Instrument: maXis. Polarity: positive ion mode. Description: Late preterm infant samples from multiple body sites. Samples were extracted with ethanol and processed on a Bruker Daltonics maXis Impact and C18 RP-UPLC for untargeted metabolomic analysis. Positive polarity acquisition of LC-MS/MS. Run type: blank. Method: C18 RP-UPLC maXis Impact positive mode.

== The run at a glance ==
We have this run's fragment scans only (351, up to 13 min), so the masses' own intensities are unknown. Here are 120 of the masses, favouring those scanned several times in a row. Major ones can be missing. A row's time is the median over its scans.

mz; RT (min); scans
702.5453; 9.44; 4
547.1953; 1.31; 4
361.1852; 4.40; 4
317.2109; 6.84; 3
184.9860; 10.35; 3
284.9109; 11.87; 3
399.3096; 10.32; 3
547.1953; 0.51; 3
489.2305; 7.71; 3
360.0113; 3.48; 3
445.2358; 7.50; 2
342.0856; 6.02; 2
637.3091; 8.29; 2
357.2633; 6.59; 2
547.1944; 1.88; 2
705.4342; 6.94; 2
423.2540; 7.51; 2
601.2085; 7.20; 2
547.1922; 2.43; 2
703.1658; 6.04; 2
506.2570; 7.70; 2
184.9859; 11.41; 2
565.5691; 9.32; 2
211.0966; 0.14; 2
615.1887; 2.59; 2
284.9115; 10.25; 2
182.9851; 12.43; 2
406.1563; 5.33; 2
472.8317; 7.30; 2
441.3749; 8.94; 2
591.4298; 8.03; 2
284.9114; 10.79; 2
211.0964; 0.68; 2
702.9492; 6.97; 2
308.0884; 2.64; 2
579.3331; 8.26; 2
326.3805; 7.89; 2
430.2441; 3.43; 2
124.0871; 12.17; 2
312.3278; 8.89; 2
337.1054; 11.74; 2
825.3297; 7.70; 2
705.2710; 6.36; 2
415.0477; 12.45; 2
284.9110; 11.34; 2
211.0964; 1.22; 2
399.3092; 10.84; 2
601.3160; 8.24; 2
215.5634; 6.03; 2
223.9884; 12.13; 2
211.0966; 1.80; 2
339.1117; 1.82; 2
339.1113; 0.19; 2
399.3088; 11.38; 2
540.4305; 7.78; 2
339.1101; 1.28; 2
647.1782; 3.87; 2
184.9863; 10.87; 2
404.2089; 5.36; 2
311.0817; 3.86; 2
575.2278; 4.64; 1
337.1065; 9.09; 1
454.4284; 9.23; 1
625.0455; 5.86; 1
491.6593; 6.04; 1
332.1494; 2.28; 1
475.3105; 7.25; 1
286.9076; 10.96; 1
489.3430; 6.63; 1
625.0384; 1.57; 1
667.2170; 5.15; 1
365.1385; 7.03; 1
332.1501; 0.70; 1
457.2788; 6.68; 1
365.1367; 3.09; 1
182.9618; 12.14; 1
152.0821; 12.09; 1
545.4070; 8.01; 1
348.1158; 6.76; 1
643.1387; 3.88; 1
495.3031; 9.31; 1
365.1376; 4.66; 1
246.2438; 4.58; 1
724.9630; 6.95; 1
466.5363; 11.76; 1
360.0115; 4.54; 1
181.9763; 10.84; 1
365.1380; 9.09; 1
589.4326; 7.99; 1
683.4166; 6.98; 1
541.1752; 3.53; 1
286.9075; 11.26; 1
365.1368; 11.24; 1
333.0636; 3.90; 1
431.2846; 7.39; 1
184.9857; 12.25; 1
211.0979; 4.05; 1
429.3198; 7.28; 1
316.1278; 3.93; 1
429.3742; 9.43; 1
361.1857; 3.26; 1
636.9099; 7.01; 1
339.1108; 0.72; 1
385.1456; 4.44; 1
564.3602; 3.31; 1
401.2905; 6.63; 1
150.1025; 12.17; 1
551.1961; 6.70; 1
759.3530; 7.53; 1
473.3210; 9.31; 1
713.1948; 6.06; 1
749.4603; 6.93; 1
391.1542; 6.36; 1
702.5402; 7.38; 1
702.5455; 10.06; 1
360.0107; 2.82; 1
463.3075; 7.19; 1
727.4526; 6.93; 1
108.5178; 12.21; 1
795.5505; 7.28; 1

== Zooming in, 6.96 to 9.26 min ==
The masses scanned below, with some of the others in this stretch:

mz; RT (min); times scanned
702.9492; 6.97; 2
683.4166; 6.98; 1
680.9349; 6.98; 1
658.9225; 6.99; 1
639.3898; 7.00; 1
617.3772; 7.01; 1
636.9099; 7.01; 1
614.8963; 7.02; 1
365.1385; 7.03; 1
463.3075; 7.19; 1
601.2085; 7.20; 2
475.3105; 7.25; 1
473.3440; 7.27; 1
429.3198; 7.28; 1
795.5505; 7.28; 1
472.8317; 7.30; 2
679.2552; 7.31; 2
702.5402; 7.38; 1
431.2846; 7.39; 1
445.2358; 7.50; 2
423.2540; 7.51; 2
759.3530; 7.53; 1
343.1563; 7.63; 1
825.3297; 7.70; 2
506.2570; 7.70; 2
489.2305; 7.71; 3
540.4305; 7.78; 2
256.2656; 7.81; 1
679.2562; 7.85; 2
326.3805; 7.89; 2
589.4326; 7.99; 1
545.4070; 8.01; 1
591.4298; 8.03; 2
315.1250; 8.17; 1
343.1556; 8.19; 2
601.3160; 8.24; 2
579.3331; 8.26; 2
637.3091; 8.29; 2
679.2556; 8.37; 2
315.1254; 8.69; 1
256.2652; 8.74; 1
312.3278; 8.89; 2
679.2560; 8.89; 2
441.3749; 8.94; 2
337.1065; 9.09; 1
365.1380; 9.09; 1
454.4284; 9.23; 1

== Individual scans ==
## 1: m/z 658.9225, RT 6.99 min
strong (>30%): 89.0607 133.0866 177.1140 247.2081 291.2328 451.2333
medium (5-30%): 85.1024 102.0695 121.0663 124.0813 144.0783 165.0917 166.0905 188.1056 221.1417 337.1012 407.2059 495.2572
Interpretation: Low-mass fragments fit 89.0607 C4H9O2+, 85.1024 C6H13+. Possible markers: 89.0607 (polyethylene glycol unit). Formula: undetermined. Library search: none.

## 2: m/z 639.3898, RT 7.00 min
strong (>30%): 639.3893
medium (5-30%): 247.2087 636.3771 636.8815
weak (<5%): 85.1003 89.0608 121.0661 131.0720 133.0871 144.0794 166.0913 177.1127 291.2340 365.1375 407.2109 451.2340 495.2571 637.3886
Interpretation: Low-mass fragments fit 89.0608 C4H9O2+, 85.1003 C6H13+. Possible markers: 89.0608 (polyethylene glycol unit). Formula: undetermined. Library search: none.

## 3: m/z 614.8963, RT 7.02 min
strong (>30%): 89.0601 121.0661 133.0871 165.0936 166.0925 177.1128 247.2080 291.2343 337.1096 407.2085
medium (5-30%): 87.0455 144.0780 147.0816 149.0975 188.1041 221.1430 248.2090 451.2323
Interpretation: Low-mass fragments fit 89.0601 C4H9O2+, 87.0455 C4H7O2+. Possible markers: 89.0601 (polyethylene glycol unit). Formula: undetermined. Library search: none.

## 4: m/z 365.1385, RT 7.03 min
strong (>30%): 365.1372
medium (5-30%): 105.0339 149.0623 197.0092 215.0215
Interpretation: Best ion formula, uncertain: C20H22NaO5+. This scan alone may not settle the call.

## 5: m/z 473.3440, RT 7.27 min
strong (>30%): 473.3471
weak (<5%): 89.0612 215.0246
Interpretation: Best ion formula, uncertain: C24H50NaO7+. This scan alone may not settle the call.

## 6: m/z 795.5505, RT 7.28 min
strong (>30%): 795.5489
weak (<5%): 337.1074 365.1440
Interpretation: Best ion formula, uncertain: C39H80NaO14+. Another ion of the same compound would help confirm this.

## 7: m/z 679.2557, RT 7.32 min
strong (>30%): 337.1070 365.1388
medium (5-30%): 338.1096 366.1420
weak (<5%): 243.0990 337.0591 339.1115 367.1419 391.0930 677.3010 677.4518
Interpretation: Formula candidates: C40H39O10+ 0.21. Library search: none.

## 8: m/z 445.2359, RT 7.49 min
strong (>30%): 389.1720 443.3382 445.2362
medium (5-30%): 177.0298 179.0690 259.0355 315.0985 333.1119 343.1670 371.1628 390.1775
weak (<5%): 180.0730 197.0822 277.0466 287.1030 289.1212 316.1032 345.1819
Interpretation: Best ion formula, uncertain: C20H39NaO7P+. This scan alone may not settle the call.
Fragment ions: 259.0355 = C8H13NaO6P+ | 287.1030 = C11H21NaO5P+ | 315.0985 = C12H21NaO6P+ | 333.1119 = C12H23NaO7P+ | 371.1628 = C16H29NaO6P+ (loss of C4H10O) | 389.1720 = C16H31NaO7P+ (loss of C4H8) | 445.2362 = precursor

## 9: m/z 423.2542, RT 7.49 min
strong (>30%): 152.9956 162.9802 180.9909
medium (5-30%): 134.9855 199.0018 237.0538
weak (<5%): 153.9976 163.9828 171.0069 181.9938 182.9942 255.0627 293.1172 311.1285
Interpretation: Tentatively dibutyl 2-dibutoxyphosphorylbutanedioate, CCCCOC(=O)CC(C(=O)OCCCC)P(=O)(OCCCC)OCCCC (C20H39O7P, [M+H]+). This scan alone may not settle the call.
Fragment ions: 134.9855 = C3H4O4P+ | 152.9956 = C3H6O5P+ | 162.9802 = C4H4O5P+ | 180.9909 = C4H6O6P+ | 237.0538 = C8H14O6P+
Possible structures for C20H39O7P [M+H]+ (probability): dibutyl 2-dibutoxyphosphorylbutanedioate, CCCCOC(=O)CC(C(=O)OCCCC)P(=O)(OCCCC)OCCCC 58% | none of these 42%

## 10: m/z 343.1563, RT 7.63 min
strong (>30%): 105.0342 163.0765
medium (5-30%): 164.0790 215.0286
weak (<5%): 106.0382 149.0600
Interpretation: Tentatively Di(propylene glycol) dibenzoate, CC(COCC(C)OC(=O)c1ccccc1)OC(=O)c1ccccc1 (C20H22O5, [M+H]+). Likely class: Benzene and substituted derivatives.
Fragment ions: 105.0342 = C7H5O+ | 149.0600 = C9H9O2+ | 163.0765 = C10H11O2+
Possible structures for C20H22O5 [M+H]+ (probability): Di(propylene glycol) dibenzoate, CC(COCC(C)OC(=O)c1ccccc1)OC(=O)c1ccccc1 61% | 2-(2-benzoyloxypropoxy)propyl benzoate, CC(COC(=O)c1ccccc1)OCC(C)OC(=O)c1ccccc1 11% | 3-(3-benzoyloxypropoxy)propyl benzoate, O=C(OCCCOCCCOC(=O)c1ccccc1)c1ccccc1 10% | 2-(1-benzoyloxypropan-2-yloxy)propyl benzoate, CC(COC(=O)c1ccccc1)OC(C)COC(=O)c1ccccc1 9% | none of these 9%

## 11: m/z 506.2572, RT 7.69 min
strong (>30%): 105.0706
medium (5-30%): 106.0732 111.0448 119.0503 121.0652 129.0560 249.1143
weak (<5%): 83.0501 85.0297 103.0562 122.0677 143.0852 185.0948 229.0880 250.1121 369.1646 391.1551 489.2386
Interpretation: Tentatively Cc1ccc(C2OCC(C3OC(c4ccc(C)cc4)OC4COC(c5ccc(C)cc5)OC43)O2)cc1 or a related isomer (C30H32O6, [M+NH4]+).
Fragment ions: 105.0706 = C8H9+ | 111.0448 = C6H7O2+ | 119.0503 = C8H7O+ | 121.0652 = C8H9O+ | 129.0560 = C6H9O3+ | 249.1143 = C14H17O4+
Possible structures for C30H32O6 [M+NH4]+ (probability): Cc1ccc(C2OCC(C3OC(c4ccc(C)cc4)OC4COC(c5ccc(C)cc5)OC43)O2)cc1 19% | none of these 81%

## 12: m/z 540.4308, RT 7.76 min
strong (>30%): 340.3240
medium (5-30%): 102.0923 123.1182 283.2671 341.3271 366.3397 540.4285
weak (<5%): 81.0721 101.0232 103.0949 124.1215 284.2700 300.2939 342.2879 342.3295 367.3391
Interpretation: C31H58NO6+; most likely C31H57NO6 as [M+H]+. No structure assigned. Likely class: Fatty Acyls.
Fragment ions: 102.0923 = C5H12NO+ | 123.1182 = C9H15+ | 283.2671 = C18H35O2+ | 340.3240 = C21H42NO2+ | 366.3397 = C23H44NO2+ | 540.4285 = precursor
Possible structures for C31H57NO6 [M+H]+ (probability): CCCCCCCCCCCCCCCC(=O)OCCN1C(C)(C)CC(OC(=O)CCC(=O)O)CC1(C)C (in silico) 23% | none of these 77%

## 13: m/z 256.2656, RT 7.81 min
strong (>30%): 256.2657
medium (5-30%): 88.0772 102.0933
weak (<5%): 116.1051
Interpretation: Tentatively Palmitamide, CCCCCCCCCCCCCCCC(N)=O or a related isomer (C16H33NO, [M+H]+). Likely class: Fatty Acyls.
Fragment ions: 88.0772 = C4H10NO+ | 102.0933 = C5H12NO+ | 256.2657 = precursor
Possible structures for C16H33NO [M+H]+ (probability): Palmitamide, CCCCCCCCCCCCCCCC(N)=O 49% | N-methylpentadecanamide, CCCCCCCCCCCCCCC(=O)NC 5% | none of these 46%

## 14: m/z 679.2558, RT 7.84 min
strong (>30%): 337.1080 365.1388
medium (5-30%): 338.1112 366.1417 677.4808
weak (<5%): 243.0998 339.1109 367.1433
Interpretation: Formula candidates: C33H43O15+ 0.17; C40H39O10+ 0.08; C31H44NaO15+ 0.08. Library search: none.

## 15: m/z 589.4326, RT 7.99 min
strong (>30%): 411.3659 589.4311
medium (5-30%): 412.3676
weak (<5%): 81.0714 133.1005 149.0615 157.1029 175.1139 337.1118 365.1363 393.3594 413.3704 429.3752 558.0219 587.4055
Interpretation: Best ion formula, uncertain: C30H62NaO9+. Another ion of the same compound would help confirm this.

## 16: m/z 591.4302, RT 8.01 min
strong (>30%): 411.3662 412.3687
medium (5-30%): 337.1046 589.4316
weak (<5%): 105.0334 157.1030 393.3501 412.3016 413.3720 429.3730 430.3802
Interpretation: C35H59O7+; most likely C35H58O7 as [M+H]+. No structure assigned. This scan alone may not settle the call.
Fragment ions: 411.3662 = C29H47O+ | 429.3730 = C29H49O2+
Possible structures for C35H58O7 [M+H]+ (probability): CCC(CCC(C)C1CCC2C3C(=O)C=C4CC(OC5OC(CO)C(O)C(O)C5O)CCC4(C)C3CCC12C)C(C)C 43% | none of these 57%

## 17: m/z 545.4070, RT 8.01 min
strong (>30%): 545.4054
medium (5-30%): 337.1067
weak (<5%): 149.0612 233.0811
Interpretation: Best ion formula, uncertain: C28H58NaO8+. Another ion of the same compound would help confirm this.

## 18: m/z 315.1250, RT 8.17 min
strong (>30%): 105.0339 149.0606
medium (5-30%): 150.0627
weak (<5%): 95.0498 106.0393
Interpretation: Likely Diethylene glycol dibenzoate, O=C(OCCOCCOC(=O)c1ccccc1)c1ccccc1 or a close isomer (C18H18O5, [M+H]+).
Fragment ions: 105.0339 = C7H5O+ | 149.0606 = C9H9O2+
Possible structures for C18H18O5 [M+H]+ (probability): Diethylene glycol dibenzoate, O=C(OCCOCCOC(=O)c1ccccc1)c1ccccc1 45% | none of these 55%

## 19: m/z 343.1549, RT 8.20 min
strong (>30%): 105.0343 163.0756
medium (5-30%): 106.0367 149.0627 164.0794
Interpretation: Tentatively Di(propylene glycol) dibenzoate, CC(COCC(C)OC(=O)c1ccccc1)OC(=O)c1ccccc1 (C20H22O5, [M+H]+). Likely class: Benzene and substituted derivatives.
Fragment ions: 105.0343 = C7H5O+ | 163.0756 = C10H11O2+
Possible structures for C20H22O5 [M+H]+ (probability): Di(propylene glycol) dibenzoate, CC(COCC(C)OC(=O)c1ccccc1)OC(=O)c1ccccc1 61% | 2-(2-benzoyloxypropoxy)propyl benzoate, CC(COC(=O)c1ccccc1)OCC(C)OC(=O)c1ccccc1 11% | 3-(3-benzoyloxypropoxy)propyl benzoate, O=C(OCCCOCCCOC(=O)c1ccccc1)c1ccccc1 10% | 2-(1-benzoyloxypropan-2-yloxy)propyl benzoate, CC(COC(=O)c1ccccc1)OC(C)COC(=O)c1ccccc1 9% | none of these 9%

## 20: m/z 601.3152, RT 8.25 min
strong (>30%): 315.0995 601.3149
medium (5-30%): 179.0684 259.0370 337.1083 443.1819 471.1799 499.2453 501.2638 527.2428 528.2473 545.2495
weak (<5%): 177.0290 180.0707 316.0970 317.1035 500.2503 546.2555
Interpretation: C28H51NaO10P+; most likely C28H51O10P as [M+Na]+. No structure assigned.
Fragment ions: 177.0290 = C4H11NaO4P+ | 179.0684 = C8H12NaO3+ | 443.1819 = C19H33NaO8P+ | 471.1799 = C20H33NaO9P+ | 527.2428 = C24H41NaO9P+ (loss of C4H10O) | 545.2495 = C24H43NaO10P+ (loss of C4H8) | 601.3149 = precursor

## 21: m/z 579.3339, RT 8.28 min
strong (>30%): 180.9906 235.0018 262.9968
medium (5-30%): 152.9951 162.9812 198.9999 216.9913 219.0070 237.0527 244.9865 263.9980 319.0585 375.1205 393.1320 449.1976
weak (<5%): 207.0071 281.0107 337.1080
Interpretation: Comes out with scan 20, and the two masses fit one molecule, C28H51O10P, as [M+Na]+ there and [M+H]+ here. The ion is then C28H52O10P+.

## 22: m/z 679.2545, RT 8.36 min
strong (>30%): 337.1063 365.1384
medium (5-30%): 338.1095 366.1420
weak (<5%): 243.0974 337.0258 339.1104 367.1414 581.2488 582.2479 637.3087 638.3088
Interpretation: Formula candidates: C40H39O10+ 0.20. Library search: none.

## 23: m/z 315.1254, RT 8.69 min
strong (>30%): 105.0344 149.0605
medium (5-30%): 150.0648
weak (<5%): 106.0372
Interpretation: Likely Diethylene glycol dibenzoate, O=C(OCCOCCOC(=O)c1ccccc1)c1ccccc1 or a close isomer (C18H18O5, [M+H]+).
Fragment ions: 105.0344 = C7H5O+ | 149.0605 = C9H9O2+
Possible structures for C18H18O5 [M+H]+ (probability): Diethylene glycol dibenzoate, O=C(OCCOCCOC(=O)c1ccccc1)c1ccccc1 45% | none of these 55%

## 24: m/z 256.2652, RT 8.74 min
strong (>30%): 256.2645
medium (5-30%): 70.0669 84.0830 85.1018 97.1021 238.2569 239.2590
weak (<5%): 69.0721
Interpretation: The ion is C16H34NO+. This scan alone may not settle the call.

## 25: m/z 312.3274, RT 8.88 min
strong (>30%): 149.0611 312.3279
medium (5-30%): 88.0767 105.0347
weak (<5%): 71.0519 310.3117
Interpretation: The ion is C20H42NO+. This scan alone may not settle the call.

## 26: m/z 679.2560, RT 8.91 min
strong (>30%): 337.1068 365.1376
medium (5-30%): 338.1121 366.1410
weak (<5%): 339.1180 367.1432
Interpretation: Formula candidates: C33H43O15+ 0.19; C40H39O10+ 0.11. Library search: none.

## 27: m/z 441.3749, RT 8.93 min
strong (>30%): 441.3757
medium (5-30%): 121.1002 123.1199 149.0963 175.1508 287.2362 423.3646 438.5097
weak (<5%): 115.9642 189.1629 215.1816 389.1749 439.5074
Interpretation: Best ion formula, uncertain: C30H49O2+.
Fragment ions: 121.1002 = C9H13+ | 149.0963 = C10H13O+ | 189.1629 = C14H21+ | 215.1816 = C16H23+ | 287.2362 = C20H31O+ | 423.3646 = C30H47O+ (loss of H2O) | 441.3757 = precursor
Possible structures for C30H48O2 [M+H]+ (probability): 11-oxo-beta-amyrin, CC1(C)CCC2(C)CCC3(C)C(=CC(=O)C4C5(C)CCC(O)C(C)(C)C5CCC43C)C2C1 10% | none of these 90%

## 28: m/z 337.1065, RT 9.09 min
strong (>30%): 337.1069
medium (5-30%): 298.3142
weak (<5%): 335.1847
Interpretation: Best ion formula, uncertain: C18H18NaO5+. This scan alone may not settle the call.

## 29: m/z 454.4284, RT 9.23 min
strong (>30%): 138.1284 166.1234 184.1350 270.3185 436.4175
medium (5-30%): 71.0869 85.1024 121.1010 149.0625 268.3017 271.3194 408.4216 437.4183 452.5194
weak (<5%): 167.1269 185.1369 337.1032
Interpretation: Tentatively 10-(octadecylamino)-10-oxodecanoic acid, CCCCCCCCCCCCCCCCCCNC(=O)CCCCCCCCC(=O)O or a related isomer (C28H55NO3, [M+H]+). Likely class: Fatty Acyls. This scan alone may not settle the call.
Fragment ions: 71.0869 = C5H11+ | 85.1024 = C6H13+ | 121.1010 = C9H13+ | 138.1284 = C9H16N+ | 166.1234 = C10H16NO+ | 184.1350 = C10H18NO2+ | 268.3017 = C18H38N+ | 270.3185 = C18H40N+ | 408.4216 = C27H54NO+ (loss of CH2O2) | 436.4175 = C28H54NO2+ (loss of H2O)

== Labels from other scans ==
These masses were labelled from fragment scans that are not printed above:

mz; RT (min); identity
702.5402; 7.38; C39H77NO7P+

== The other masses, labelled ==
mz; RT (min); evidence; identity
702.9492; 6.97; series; probably an ethoxylated polymer, in a series with steps of C2H4O
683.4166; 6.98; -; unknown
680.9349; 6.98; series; probably an ethoxylated polymer, in a series with steps of C2H4O
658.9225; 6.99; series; probably an ethoxylated polymer, in a series with steps of C2H4O
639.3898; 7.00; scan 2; unknown
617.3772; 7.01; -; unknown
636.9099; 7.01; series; probably an ethoxylated polymer, in a series with steps of C2H4O
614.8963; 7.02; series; probably an ethoxylated polymer, in a series with steps of C2H4O
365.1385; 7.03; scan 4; tentatively C20H22NaO5+
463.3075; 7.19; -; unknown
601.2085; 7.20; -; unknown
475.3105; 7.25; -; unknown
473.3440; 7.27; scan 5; tentatively C24H50NaO7+
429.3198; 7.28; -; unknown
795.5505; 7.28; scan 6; tentatively C39H80NaO14+
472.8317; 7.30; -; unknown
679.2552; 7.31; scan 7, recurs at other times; unknown (perhaps background, or a peak's tail)
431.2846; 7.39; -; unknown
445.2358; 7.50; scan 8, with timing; probably [M+Na]+ of the molecule that gives 423.2540 (tentatively dibutyl 2-dibutoxyphosphorylbutanedioate), usually a lab contaminant
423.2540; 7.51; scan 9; tentatively dibutyl 2-dibutoxyphosphorylbutanedioate, C20H39O7P [M+H]+, usually a lab contaminant
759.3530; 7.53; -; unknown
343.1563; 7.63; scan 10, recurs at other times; tentatively Di(propylene glycol) dibenzoate, C20H22O5 [M+H]+, usually a lab contaminant (perhaps background, or a peak's tail)
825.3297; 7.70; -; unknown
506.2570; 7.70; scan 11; tentatively Cc1ccc(C2OCC(C3OC(c4ccc(C)cc4)OC4COC(c5ccc(C)cc5)OC43)O2)cc1 or an isomer, C30H32O6 [M+NH4]+, usually a lab contaminant
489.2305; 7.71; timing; probably [M+H]+ of the molecule that gives 506.2570 (C30H32O6), usually a lab contaminant
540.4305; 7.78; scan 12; probably C31H57NO6 [M+H]+
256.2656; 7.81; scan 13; tentatively Palmitamide or an isomer, C16H33NO [M+H]+, usually a lab contaminant
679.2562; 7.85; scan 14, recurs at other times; unknown (perhaps background, or a peak's tail)
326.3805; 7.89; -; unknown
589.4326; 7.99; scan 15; tentatively C30H62NaO9+
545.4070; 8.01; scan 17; tentatively C28H58NaO8+
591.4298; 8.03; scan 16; probably C35H58O7 [M+H]+
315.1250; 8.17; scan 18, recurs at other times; likely Diethylene glycol dibenzoate or an isomer, C18H18O5 [M+H]+, usually a lab contaminant (perhaps background, or a peak's tail)
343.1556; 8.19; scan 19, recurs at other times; tentatively Di(propylene glycol) dibenzoate, C20H22O5 [M+H]+, usually a lab contaminant (perhaps background, or a peak's tail)
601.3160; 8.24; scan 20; probably C28H51O10P [M+Na]+
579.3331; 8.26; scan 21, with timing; probably [M+H]+ of the molecule that gives 601.3160 (C28H51O10P)
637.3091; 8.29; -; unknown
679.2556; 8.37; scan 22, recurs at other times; unknown (perhaps background, or a peak's tail)
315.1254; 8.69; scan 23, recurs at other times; likely Diethylene glycol dibenzoate or an isomer, C18H18O5 [M+H]+, usually a lab contaminant (perhaps background, or a peak's tail)
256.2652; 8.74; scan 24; probably C16H34NO+
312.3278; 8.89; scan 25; probably C20H42NO+
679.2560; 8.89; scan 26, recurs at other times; unknown (perhaps background, or a peak's tail)
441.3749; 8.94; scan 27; tentatively C30H49O2+
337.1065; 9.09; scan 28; tentatively C18H18NaO5+
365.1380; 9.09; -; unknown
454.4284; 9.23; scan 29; tentatively 10-(octadecylamino)-10-oxodecanoic acid or an isomer, C28H55NO3 [M+H]+, usually a lab contaminant

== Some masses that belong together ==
- At 7.51 min, 2 masses probably come from one molecule, tentatively dibutyl 2-dibutoxyphosphorylbutanedioate (C20H39O7P), usually a lab contaminant: 423.2540 [M+H]+ and 445.2358 [M+Na]+.
- At 7.70 min, 2 masses probably come from one molecule, tentatively Cc1ccc(C2OCC(C3OC(c4ccc(C)cc4)OC4COC(c5ccc(C)cc5)OC43)O2)cc1 or an isomer (C30H32O6), usually a lab contaminant: 506.2570 [M+NH4]+ and 489.2305 [M+H]+.
- At 8.24 min, 2 masses probably come from one molecule, C28H51O10P: 601.3160 [M+Na]+ and 579.3331 [M+H]+.